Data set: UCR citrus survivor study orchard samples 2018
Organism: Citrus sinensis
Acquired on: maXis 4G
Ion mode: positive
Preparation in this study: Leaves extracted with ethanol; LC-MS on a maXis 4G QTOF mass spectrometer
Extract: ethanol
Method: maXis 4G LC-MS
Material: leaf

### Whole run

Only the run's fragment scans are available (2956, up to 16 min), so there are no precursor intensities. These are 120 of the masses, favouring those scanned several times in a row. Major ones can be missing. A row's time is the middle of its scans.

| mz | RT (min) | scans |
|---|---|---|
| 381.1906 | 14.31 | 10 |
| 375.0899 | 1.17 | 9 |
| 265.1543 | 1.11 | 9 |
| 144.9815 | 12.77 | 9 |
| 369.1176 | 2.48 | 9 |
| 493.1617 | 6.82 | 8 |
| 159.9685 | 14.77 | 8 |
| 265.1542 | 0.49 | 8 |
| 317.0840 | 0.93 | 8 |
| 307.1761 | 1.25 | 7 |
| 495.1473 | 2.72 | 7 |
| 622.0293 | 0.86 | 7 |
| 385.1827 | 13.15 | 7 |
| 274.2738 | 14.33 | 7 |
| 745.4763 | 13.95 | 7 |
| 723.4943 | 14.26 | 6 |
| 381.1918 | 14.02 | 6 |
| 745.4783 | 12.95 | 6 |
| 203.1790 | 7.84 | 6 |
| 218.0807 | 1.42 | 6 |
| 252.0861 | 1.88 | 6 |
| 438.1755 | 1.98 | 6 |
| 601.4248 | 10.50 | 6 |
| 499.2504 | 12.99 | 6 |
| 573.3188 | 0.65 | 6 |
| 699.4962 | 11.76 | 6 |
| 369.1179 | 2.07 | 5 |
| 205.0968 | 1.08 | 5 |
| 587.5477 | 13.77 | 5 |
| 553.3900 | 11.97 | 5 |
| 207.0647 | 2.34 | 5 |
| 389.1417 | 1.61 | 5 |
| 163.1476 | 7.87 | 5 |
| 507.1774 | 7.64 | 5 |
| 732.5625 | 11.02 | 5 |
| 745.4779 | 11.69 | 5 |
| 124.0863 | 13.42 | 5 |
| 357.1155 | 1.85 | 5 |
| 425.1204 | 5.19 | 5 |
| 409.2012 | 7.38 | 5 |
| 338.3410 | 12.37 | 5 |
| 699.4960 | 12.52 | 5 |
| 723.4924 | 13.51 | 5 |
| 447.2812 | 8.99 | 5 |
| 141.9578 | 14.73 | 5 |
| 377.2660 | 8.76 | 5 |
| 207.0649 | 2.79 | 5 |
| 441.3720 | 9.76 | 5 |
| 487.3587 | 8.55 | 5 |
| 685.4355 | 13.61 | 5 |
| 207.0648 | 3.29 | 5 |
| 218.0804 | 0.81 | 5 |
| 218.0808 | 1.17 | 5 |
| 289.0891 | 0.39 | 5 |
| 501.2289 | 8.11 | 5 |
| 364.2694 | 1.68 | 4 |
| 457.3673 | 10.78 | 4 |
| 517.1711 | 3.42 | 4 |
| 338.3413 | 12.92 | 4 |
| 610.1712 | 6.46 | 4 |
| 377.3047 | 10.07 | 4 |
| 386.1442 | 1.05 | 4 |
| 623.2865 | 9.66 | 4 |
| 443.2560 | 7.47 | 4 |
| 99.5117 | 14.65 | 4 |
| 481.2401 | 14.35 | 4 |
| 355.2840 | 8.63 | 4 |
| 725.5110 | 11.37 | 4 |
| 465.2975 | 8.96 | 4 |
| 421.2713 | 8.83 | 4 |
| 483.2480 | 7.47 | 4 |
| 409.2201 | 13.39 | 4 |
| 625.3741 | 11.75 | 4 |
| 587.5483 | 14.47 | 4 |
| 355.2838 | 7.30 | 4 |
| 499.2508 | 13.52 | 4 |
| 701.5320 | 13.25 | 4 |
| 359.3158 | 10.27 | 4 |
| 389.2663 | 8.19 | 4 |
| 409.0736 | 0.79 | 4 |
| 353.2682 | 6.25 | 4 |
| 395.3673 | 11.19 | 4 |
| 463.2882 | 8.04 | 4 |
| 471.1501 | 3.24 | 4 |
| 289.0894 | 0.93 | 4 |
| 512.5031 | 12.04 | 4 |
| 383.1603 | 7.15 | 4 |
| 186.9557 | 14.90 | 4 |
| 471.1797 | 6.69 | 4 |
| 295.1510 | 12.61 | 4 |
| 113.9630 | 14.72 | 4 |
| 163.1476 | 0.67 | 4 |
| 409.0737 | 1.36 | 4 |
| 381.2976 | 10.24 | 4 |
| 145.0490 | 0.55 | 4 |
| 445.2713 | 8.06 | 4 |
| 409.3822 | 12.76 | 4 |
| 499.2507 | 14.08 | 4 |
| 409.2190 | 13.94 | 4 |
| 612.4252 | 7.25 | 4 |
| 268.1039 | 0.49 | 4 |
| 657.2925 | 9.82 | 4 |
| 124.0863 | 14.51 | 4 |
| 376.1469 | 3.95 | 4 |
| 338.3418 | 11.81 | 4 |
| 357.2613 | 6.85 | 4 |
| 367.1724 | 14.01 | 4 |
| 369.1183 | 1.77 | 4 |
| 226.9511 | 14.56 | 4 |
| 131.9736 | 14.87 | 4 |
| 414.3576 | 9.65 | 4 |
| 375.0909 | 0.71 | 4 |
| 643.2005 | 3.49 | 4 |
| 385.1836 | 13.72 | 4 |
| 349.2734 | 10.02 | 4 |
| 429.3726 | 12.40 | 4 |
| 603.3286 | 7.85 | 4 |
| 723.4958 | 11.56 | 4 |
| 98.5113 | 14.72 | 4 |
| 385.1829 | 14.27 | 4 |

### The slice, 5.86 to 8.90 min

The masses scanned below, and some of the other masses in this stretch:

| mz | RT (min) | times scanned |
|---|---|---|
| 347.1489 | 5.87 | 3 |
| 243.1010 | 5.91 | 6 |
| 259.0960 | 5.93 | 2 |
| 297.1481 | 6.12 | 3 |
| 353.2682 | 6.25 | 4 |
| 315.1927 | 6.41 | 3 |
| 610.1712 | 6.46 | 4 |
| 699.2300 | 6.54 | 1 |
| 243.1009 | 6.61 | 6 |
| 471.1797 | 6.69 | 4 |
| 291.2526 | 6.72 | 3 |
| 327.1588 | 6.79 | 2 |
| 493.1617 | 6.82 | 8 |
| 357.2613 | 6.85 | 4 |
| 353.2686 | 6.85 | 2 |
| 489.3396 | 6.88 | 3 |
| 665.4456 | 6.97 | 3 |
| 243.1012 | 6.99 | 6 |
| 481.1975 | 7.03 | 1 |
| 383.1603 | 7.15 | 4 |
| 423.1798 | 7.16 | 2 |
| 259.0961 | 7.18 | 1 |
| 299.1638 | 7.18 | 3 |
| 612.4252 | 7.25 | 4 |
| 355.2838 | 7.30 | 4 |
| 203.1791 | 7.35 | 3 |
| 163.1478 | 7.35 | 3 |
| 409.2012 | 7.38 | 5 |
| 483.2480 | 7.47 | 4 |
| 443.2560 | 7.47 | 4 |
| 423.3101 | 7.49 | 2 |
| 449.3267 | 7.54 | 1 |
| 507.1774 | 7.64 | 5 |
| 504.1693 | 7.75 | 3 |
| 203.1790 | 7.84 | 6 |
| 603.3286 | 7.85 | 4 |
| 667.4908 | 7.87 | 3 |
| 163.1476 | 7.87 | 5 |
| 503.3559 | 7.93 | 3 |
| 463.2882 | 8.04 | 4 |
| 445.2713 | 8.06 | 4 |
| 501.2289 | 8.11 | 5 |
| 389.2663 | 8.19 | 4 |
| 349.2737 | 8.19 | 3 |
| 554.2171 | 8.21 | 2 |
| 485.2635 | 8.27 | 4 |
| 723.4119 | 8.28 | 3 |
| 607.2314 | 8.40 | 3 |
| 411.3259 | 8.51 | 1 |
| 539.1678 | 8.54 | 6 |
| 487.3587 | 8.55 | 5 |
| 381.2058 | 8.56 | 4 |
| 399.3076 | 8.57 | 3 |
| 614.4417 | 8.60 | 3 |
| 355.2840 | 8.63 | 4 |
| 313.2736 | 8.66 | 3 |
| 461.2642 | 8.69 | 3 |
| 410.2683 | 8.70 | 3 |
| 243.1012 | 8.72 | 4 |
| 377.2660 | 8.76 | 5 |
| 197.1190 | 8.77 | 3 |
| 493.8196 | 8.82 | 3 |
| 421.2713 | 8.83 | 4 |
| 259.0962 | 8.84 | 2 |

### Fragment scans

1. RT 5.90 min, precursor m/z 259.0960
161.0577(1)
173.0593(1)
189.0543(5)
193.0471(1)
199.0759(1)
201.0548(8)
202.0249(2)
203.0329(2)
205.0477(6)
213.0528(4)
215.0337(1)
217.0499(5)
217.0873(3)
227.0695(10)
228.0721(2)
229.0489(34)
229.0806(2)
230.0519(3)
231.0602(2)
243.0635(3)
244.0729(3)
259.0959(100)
The ion is C15H15O4+. Likely class: Coumarins and derivatives.
Peaks:
259.0959 = C15H15O4+ (precursor)
243.0635 = C14H11O4+ (CH4 lost)
229.0489 = C13H9O4+ (C2H6 lost)
227.0695 = C14H11O3+ (CH4O lost)
217.0499 = C12H9O4+ (C3H6 lost)
213.0528 = C13H9O3+ (C2H6O lost)
205.0477 = C11H9O4+ (C4H6 lost)
203.0329 = C11H7O4+ (C4H8 lost)
201.0548 = C12H9O3+ (C3H6O lost)
189.0543 = C11H9O3+ (C4H6O lost)

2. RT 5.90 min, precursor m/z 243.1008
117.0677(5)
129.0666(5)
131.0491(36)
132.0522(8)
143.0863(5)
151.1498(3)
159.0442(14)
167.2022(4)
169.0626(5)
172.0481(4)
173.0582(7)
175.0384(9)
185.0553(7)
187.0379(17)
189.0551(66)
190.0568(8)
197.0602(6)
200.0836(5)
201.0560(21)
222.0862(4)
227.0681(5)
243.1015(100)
The ion is C15H15O3+. Likely class: Coumarins and derivatives.
Peaks:
243.1015 = C15H15O3+ (precursor)
227.0681 = C14H11O3+ (CH4 lost)
197.0602 = C13H9O2+ (C2H6O lost)
189.0551 = C11H9O3+ (C4H6 lost)
187.0379 = C11H7O3+ (C4H8 lost)
175.0384 = C10H7O3+ (C5H8 lost)
173.0582 = C11H9O2+ (C4H6O lost)
159.0442 = C10H7O2+ (C5H8O lost)
131.0491 = C9H7O+ (C6H8O2 lost)

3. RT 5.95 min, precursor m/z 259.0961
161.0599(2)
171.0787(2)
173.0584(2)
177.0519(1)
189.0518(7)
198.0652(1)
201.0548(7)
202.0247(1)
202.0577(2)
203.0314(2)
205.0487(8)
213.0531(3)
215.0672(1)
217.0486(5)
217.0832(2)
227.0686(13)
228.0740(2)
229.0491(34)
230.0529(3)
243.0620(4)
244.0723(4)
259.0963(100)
The ion is C15H15O4+. Likely class: Coumarins and derivatives.
Peaks:
259.0963 = C15H15O4+ (precursor)
244.0723 = C14H12O4+•
229.0491 = C13H9O4+ (C2H6 lost)
227.0686 = C14H11O3+ (CH4O lost)
217.0486 = C12H9O4+ (C3H6 lost)
213.0531 = C13H9O3+ (C2H6O lost)
205.0487 = C11H9O4+ (C4H6 lost)
201.0548 = C12H9O3+ (C3H6O lost)
173.0584 = C11H9O2+ (C4H6O2 lost)
161.0599 = C10H9O2+ (C5H6O2 lost)

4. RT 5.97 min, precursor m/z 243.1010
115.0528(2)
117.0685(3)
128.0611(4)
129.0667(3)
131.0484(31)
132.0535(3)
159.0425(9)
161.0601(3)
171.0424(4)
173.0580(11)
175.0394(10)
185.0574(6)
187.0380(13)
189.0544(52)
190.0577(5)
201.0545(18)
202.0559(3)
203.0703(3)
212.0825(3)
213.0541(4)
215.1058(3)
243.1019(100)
The ion is C15H15O3+. Likely class: Coumarins and derivatives.
Peaks:
243.1019 = C15H15O3+ (precursor)
215.1058 = C14H15O2+ (CO lost)
213.0541 = C13H9O3+ (C2H6 lost)
203.0703 = C12H11O3+ (C3H4 lost)
201.0545 = C12H9O3+ (C3H6 lost)
189.0544 = C11H9O3+ (C4H6 lost)
187.0380 = C11H7O3+ (C4H8 lost)
175.0394 = C10H7O3+ (C5H8 lost)
173.0580 = C11H9O2+ (C4H6O lost)
171.0424 = C11H7O2+ (C4H8O lost)
161.0601 = C10H9O2+ (C5H6O lost)
159.0425 = C10H7O2+ (C5H8O lost)
131.0484 = C9H7O+ (C6H8O2 lost)
117.0685 = C9H9+ (C6H6O3 lost)

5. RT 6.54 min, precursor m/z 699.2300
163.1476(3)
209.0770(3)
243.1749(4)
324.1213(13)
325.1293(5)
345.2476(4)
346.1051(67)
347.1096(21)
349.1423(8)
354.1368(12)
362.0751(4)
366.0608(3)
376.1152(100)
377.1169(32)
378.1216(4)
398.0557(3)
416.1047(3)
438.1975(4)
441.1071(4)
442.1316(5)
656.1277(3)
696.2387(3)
Formula: undetermined. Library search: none.

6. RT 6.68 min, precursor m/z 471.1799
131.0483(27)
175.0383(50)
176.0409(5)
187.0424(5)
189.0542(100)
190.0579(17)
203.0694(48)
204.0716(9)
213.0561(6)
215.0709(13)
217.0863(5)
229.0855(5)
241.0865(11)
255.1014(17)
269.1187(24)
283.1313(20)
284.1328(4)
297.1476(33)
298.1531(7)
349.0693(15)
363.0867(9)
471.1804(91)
Likely formula C29H26O6 ([M+H]+, ion C29H27O6+). Likely class: Coumarins and derivatives.
Peaks:
471.1804 = C29H27O6+ (precursor)
363.0867 = C21H15O6+ (C8H12 lost)
349.0693 = C20H13O6+ (C9H14 lost)
297.1476 = C19H21O3+ (C10H6O3 lost)
283.1313 = C18H19O3+ (C11H8O3 lost)
255.1014 = C16H15O3+
241.0865 = C15H13O3+
229.0855 = C14H13O3+
217.0863 = C13H13O3+
203.0694 = C12H11O3+
189.0542 = C11H9O3+
175.0383 = C10H7O3+
131.0483 = C9H7O+

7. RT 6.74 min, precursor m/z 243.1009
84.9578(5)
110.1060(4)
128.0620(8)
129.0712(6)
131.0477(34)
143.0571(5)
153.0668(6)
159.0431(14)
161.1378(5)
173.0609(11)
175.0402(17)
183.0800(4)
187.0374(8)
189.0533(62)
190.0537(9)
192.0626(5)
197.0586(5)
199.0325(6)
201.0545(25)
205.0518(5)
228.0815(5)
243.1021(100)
The ion is C15H15O3+. Likely class: Coumarins and derivatives.
Peaks:
243.1021 = C15H15O3+ (precursor)
201.0545 = C12H9O3+ (C3H6 lost)
197.0586 = C13H9O2+ (C2H6O lost)
189.0533 = C11H9O3+ (C4H6 lost)
187.0374 = C11H7O3+ (C4H8 lost)
183.0800 = C13H11O+ (C2H4O2 lost)
159.0431 = C10H7O2+ (C5H8O lost)
131.0477 = C9H7O+ (C6H8O2 lost)
128.0620 = C10H8+•

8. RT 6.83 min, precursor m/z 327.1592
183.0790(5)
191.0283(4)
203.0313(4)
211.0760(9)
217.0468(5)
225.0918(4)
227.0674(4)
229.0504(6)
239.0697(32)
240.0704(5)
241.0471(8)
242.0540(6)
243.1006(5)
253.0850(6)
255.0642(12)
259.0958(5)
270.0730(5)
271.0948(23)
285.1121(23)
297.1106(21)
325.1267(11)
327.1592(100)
Likely formula C20H22O4 ([M+H]+, ion C20H23O4+).
Peaks:
327.1592 = C20H23O4+ (precursor)
297.1106 = C18H17O4+ (C2H6 lost)
285.1121 = C17H17O4+ (C3H6 lost)
271.0948 = C16H15O4+ (C4H8 lost)
259.0958 = C15H15O4+ (C5H8 lost)
255.0642 = C15H11O4+ (C5H12 lost)
253.0850 = C16H13O3+ (C4H10O lost)
243.1006 = C15H15O3+ (C5H8O lost)
239.0697 = C15H11O3+ (C5H12O lost)
183.0790 = C13H11O+ (C7H12O3 lost)
Candidates for C20H22O4 [M+H]+, with the chance of each:
Dentatin, C=CC(C)(C)c1c2c(c(OC)c3ccc(=O)oc13)C=CC(C)(C)O2: 0.29
C=CC(C)(C)c1c(OC)c2c(c3ccc(=O)oc13)OC(C)(C)C=C2: 0.17
other: 0.54

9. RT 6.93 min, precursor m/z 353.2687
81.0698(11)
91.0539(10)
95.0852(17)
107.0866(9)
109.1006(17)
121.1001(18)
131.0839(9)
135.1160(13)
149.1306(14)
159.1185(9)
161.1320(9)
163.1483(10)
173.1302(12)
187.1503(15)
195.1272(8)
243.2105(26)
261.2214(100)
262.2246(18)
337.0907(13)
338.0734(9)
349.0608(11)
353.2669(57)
The ion is C21H37O4+. Likely class: Fatty Acyls.
Peaks:
353.2669 = C21H37O4+ (precursor)
261.2214 = C18H29O+ (C3H8O3 lost)
243.2105 = C18H27+
163.1483 = C12H19+ (C9H18O4 lost)
161.1320 = C12H17+ (C9H20O4 lost)
135.1160 = C10H15+
121.1001 = C9H13+
109.1006 = C8H13+
95.0852 = C7H11+
91.0539 = C7H7+
81.0698 = C6H9+

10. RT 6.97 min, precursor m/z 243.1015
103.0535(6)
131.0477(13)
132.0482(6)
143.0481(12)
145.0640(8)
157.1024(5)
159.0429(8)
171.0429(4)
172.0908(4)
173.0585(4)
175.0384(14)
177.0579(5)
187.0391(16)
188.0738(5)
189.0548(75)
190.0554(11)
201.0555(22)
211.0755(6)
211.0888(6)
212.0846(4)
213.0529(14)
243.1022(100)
The ion is C15H15O3+. Likely class: Coumarins and derivatives.
Peaks:
243.1022 = C15H15O3+ (precursor)
213.0529 = C13H9O3+ (C2H6 lost)
211.0755 = C14H11O2+ (CH4O lost)
189.0548 = C11H9O3+ (C4H6 lost)
187.0391 = C11H7O3+ (C4H8 lost)
175.0384 = C10H7O3+ (C5H8 lost)
173.0585 = C11H9O2+ (C4H6O lost)
171.0429 = C11H7O2+ (C4H8O lost)
159.0429 = C10H7O2+ (C5H8O lost)
145.0640 = C10H9O+ (C5H6O2 lost)
143.0481 = C10H7O+ (C5H8O2 lost)
103.0535 = C8H7+ (C7H8O3 lost)

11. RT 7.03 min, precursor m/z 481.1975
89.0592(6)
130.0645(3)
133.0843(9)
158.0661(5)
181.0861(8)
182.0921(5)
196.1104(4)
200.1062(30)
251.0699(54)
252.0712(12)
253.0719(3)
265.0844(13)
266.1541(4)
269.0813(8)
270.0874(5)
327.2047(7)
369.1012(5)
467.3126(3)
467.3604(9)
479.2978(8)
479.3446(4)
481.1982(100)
Low-mass fragments fit 130.0645 C9H8N+, 89.0592 C4H9O2+. Formula: undetermined. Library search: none.

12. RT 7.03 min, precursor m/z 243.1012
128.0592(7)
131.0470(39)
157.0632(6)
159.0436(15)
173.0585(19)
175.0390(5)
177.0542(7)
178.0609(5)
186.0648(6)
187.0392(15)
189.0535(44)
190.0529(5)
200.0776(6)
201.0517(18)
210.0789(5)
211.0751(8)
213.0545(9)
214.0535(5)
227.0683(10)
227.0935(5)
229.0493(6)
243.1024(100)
The ion is C15H15O3+. Likely class: Coumarins and derivatives.
Peaks:
243.1024 = C15H15O3+ (precursor)
227.0683 = C14H11O3+ (CH4 lost)
213.0545 = C13H9O3+ (C2H6 lost)
211.0751 = C14H11O2+ (CH4O lost)
189.0535 = C11H9O3+ (C4H6 lost)
187.0392 = C11H7O3+ (C4H8 lost)
178.0609 = C10H10O3+•
177.0542 = C10H9O3+ (C5H6 lost)
175.0390 = C10H7O3+ (C5H8 lost)
173.0585 = C11H9O2+ (C4H6O lost)
159.0436 = C10H7O2+ (C5H8O lost)

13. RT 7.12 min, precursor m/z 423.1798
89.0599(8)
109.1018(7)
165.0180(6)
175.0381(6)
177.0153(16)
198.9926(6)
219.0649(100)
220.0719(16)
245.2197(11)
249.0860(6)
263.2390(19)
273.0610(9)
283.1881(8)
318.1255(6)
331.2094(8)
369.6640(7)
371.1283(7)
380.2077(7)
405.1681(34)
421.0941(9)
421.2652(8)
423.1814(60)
The ion is C25H27O6+.
Peaks:
423.1814 = C25H27O6+ (precursor)
405.1681 = C25H25O5+ (H2O lost)
371.1283 = C24H19O4+
220.0719 = C12H12O4+•
219.0649 = C12H11O4+
175.0381 = C10H7O3+
165.0180 = C8H5O4+
Candidates for C25H26O6 [M+H]+, with the chance of each:
CC(C)=CCC1C(=O)c2c(O)cc3c(c2OC1c1ccc(O)cc1O)C=CC(C)(C)O3: 0.14
other: 0.86

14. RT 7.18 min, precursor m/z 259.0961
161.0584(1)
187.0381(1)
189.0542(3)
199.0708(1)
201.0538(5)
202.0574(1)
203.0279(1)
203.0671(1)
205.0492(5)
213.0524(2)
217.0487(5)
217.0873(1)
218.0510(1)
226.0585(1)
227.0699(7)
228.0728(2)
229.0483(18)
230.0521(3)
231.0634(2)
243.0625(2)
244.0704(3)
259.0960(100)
The ion is C15H15O4+. Likely class: Coumarins and derivatives.
Peaks:
259.0960 = C15H15O4+ (precursor)
231.0634 = C13H11O4+ (C2H4 lost)
229.0483 = C13H9O4+ (C2H6 lost)
227.0699 = C14H11O3+ (CH4O lost)
217.0487 = C12H9O4+ (C3H6 lost)
205.0492 = C11H9O4+ (C4H6 lost)
201.0538 = C12H9O3+ (C3H6O lost)
189.0542 = C11H9O3+ (C4H6O lost)
187.0381 = C11H7O3+ (C4H8O lost)
161.0584 = C10H9O2+ (C5H6O2 lost)

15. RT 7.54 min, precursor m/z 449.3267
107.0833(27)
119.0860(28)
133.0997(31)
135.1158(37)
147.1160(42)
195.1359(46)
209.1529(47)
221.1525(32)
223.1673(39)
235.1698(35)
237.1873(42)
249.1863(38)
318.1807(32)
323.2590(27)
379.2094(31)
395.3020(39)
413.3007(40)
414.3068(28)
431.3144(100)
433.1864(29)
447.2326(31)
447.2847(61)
Ion formula probably C27H45O5+. Much of the strong signal is not assigned to this ion.

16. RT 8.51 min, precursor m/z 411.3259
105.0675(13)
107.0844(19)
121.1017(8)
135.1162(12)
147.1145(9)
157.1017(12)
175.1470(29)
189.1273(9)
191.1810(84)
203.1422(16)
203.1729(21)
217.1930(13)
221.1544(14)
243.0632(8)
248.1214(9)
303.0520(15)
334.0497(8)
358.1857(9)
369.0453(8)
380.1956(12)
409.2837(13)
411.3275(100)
Low-mass fragments fit 135.1162 C10H15+, 121.1017 C9H13+, 107.0844 C8H11+. Formula: undetermined. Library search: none.

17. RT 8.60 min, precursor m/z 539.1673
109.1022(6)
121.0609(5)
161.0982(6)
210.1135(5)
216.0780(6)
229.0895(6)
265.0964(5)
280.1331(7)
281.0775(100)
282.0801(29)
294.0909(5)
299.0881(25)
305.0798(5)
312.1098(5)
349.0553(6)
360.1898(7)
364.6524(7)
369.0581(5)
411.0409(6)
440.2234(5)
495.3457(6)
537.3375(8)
The ion is C30H28NaO8+.
Peaks:
305.0798 = C19H13O4+
299.0881 = C15H16NaO5+
281.0775 = C15H14NaO4+

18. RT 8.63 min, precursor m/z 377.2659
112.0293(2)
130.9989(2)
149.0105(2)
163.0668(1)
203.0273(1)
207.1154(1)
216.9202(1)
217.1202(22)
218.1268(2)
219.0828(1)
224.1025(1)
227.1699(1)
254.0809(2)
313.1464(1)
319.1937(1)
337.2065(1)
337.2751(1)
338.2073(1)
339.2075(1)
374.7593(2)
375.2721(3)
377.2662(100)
[M+Na]+ of MG 18:2, C21H38O4. This ion alone may not settle the call.
Peaks:
377.2662 = C21H38NaO4+ (precursor)
217.1202 = C12H18NaO2+ (C9H20O2 lost)

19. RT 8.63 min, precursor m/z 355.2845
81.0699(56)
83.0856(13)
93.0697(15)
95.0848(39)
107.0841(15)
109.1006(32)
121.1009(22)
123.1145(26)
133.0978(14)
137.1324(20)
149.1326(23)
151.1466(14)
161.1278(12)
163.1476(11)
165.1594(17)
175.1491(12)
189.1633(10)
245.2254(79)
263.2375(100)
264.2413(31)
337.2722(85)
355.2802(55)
[M+H]+ of MG 18:2, C21H38O4; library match, given at the level the spectrum supports. Belongs to monoacylglycerol.
Peaks:
355.2802 = C21H39O4+ (precursor)
337.2722 = C21H37O3+ (H2O lost)
263.2375 = C18H31O+ (C3H8O3 lost)
245.2254 = C18H29+
189.1633 = C14H21+
163.1476 = C12H19+ (C9H20O4 lost)
151.1466 = C11H19+
149.1326 = C11H17+
137.1324 = C10H17+
121.1009 = C9H13+
109.1006 = C8H13+
95.0848 = C7H11+
93.0697 = C7H9+
83.0856 = C6H11+
81.0699 = C6H9+

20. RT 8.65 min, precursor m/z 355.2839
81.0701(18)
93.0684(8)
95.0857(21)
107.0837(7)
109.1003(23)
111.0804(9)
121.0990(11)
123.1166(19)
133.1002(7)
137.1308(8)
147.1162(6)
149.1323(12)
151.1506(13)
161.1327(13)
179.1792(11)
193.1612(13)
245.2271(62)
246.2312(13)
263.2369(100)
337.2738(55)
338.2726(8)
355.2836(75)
Likely formula C21H38O4 ([M+H]+, ion C21H39O4+). Likely class: Fatty Acyls.
Peaks:
355.2836 = C21H39O4+ (precursor)
337.2738 = C21H37O3+ (H2O lost)
263.2369 = C18H31O+ (C3H8O3 lost)
179.1792 = C13H23+ (C8H16O4 lost)
161.1327 = C12H17+
149.1323 = C11H17+
147.1162 = C11H15+
133.1002 = C10H13+
123.1166 = C9H15+
111.0804 = C7H11O+
109.1003 = C8H13+
95.0857 = C7H11+
81.0701 = C6H9+

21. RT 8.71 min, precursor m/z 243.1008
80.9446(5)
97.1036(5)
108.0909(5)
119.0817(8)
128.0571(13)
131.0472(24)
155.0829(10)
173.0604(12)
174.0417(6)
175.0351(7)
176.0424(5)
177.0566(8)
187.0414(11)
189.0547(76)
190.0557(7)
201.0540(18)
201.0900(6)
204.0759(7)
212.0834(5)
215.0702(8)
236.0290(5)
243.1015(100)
The ion is C15H15O3+. Likely class: Coumarins and derivatives.
Peaks:
243.1015 = C15H15O3+ (precursor)
215.0702 = C13H11O3+ (C2H4 lost)
201.0900 = C13H13O2+ (C2H2O lost)
201.0540 = C12H9O3+ (C3H6 lost)
189.0547 = C11H9O3+ (C4H6 lost)

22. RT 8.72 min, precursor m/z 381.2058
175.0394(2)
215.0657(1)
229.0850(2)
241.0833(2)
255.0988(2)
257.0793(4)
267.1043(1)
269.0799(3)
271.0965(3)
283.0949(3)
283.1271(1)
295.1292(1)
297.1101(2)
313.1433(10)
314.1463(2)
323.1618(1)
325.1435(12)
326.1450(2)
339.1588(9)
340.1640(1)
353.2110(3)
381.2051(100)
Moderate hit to Clausarin, C=CC(C)(C)c1cc2c(O)c3c(c(C(C)(C)C=C)c2oc1=O)OC(C)(C)C=C3; C24H28O4 as [M+H]+. The formula is firmer than the structure. (Phenylpropanoids and polyketides > Coumarins and derivatives).
Peaks:
381.2051 = C24H29O4+ (precursor)
353.2110 = C23H29O3+ (CO lost)
339.1588 = C21H23O4+ (C3H6 lost)
325.1435 = C20H21O4+ (C4H8 lost)
323.1618 = C21H23O3+ (C3H6O lost)
313.1433 = C19H21O4+ (C5H8 lost)
297.1101 = C18H17O4+ (C6H12 lost)
283.0949 = C17H15O4+ (C7H14 lost)
271.0965 = C16H15O4+ (C8H14 lost)
269.0799 = C16H13O4+ (C8H16 lost)
257.0793 = C15H13O4+ (C9H16 lost)
229.0850 = C14H13O3+ (C10H16O lost)

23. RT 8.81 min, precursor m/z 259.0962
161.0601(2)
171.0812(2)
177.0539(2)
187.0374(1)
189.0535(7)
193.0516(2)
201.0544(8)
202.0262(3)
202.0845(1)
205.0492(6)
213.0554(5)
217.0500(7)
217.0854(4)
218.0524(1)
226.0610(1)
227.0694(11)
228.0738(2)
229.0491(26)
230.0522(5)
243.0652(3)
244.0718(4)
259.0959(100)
The ion is C15H15O4+. Likely class: Coumarins and derivatives.
Peaks:
259.0959 = C15H15O4+ (precursor)
244.0718 = C14H12O4+•
243.0652 = C14H11O4+ (CH4 lost)
229.0491 = C13H9O4+ (C2H6 lost)
227.0694 = C14H11O3+ (CH4O lost)
217.0854 = C13H13O3+ (C2H2O lost)
217.0500 = C12H9O4+ (C3H6 lost)
205.0492 = C11H9O4+ (C4H6 lost)
201.0544 = C12H9O3+ (C3H6O lost)
189.0535 = C11H9O3+ (C4H6O lost)
187.0374 = C11H7O3+ (C4H8O lost)
177.0539 = C10H9O3+ (C5H6O lost)
161.0601 = C10H9O2+ (C5H6O2 lost)

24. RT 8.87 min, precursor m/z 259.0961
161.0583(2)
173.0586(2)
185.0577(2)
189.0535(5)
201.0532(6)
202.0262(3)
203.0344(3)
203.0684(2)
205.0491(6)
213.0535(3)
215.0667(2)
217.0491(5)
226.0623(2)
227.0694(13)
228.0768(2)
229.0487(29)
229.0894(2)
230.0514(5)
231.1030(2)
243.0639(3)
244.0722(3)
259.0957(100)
The ion is C15H15O4+. Likely class: Coumarins and derivatives. May be an in-source fragment.
Peaks:
259.0957 = C15H15O4+ (precursor)
244.0722 = C14H12O4+•
243.0639 = C14H11O4+ (CH4 lost)
229.0487 = C13H9O4+ (C2H6 lost)
227.0694 = C14H11O3+ (CH4O lost)
217.0491 = C12H9O4+ (C3H6 lost)
213.0535 = C13H9O3+ (C2H6O lost)
205.0491 = C11H9O4+ (C4H6 lost)
203.0684 = C12H11O3+ (C3H4O lost)
203.0344 = C11H7O4+ (C4H8 lost)
201.0532 = C12H9O3+ (C3H6O lost)
189.0535 = C11H9O3+ (C4H6O lost)
173.0586 = C11H9O2+ (C4H6O2 lost)
161.0583 = C10H9O2+ (C5H6O2 lost)

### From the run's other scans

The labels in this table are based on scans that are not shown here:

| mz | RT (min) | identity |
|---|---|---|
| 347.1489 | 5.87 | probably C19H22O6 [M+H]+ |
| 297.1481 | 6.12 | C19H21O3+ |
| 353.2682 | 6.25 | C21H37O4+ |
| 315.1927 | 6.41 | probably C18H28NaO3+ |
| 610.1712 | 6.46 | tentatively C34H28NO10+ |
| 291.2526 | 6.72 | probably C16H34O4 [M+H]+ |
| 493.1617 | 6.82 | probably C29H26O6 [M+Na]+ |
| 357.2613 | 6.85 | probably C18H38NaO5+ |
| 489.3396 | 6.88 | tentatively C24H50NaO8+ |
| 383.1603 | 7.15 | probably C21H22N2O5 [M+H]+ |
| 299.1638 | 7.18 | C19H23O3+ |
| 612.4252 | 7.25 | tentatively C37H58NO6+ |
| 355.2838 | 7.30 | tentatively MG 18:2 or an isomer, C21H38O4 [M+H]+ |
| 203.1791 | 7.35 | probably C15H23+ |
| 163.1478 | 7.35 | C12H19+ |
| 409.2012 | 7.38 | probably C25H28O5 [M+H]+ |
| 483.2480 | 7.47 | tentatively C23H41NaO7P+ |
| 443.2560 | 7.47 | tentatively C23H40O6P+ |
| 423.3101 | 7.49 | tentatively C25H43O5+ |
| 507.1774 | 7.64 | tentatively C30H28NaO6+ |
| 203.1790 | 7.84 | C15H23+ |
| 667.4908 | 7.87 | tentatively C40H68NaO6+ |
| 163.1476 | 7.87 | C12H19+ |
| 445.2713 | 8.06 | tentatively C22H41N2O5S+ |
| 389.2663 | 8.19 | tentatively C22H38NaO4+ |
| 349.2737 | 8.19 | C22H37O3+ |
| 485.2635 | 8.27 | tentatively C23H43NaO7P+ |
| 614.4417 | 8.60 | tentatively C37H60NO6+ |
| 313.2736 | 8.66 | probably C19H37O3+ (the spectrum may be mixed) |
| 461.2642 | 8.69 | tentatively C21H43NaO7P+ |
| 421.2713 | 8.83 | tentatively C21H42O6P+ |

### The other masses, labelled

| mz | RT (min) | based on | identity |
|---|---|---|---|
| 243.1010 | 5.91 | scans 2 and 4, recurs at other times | C15H15O3+ (perhaps background, or a peak's tail) |
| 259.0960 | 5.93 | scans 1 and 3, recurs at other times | C15H15O4+ (perhaps background, or a peak's tail) |
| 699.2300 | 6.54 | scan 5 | no label |
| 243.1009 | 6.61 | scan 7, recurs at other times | C15H15O3+ (perhaps background, or a peak's tail) |
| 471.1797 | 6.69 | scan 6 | probably C29H26O6 [M+H]+ |
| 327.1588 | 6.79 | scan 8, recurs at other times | probably C20H22O4 [M+H]+ (perhaps background, or a peak's tail) |
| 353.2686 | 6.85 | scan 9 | C21H37O4+ |
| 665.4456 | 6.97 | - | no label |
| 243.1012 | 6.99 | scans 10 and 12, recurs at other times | C15H15O3+ (perhaps background, or a peak's tail) |
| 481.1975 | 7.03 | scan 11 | no label |
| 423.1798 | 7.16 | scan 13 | C25H27O6+ |
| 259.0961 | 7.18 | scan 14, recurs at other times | C15H15O4+ (perhaps background, or a peak's tail) |
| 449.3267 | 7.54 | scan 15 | tentatively C27H45O5+ (the spectrum may be mixed) |
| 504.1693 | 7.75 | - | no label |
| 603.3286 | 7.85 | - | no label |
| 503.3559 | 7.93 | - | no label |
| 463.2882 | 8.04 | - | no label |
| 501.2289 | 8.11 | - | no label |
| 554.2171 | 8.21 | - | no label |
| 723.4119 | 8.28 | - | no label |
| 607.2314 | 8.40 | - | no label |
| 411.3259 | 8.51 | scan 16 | no label |
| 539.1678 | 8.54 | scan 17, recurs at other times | C30H28NaO8+ (perhaps background, or a peak's tail) |
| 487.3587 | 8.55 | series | likely an ethoxylated polymer, one of a series with steps of C2H4O |
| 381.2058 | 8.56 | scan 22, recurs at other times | tentatively Clausarin or an isomer, C24H28O4 [M+H]+ (perhaps background, or a peak's tail) |
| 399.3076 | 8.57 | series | likely an ethoxylated polymer, one of a series with steps of C2H4O |
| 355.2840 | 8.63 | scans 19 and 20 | putatively MG 18:2, C21H38O4 [M+H]+, though it lies in a PEG-type series |
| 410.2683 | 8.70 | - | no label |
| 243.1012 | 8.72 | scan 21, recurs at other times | C15H15O3+ (perhaps background, or a peak's tail) |
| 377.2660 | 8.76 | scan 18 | likely MG 18:2, C21H38O4 [M+Na]+ |
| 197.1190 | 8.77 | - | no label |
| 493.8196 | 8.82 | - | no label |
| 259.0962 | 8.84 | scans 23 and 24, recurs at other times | C15H15O4+ (perhaps background, or a peak's tail) |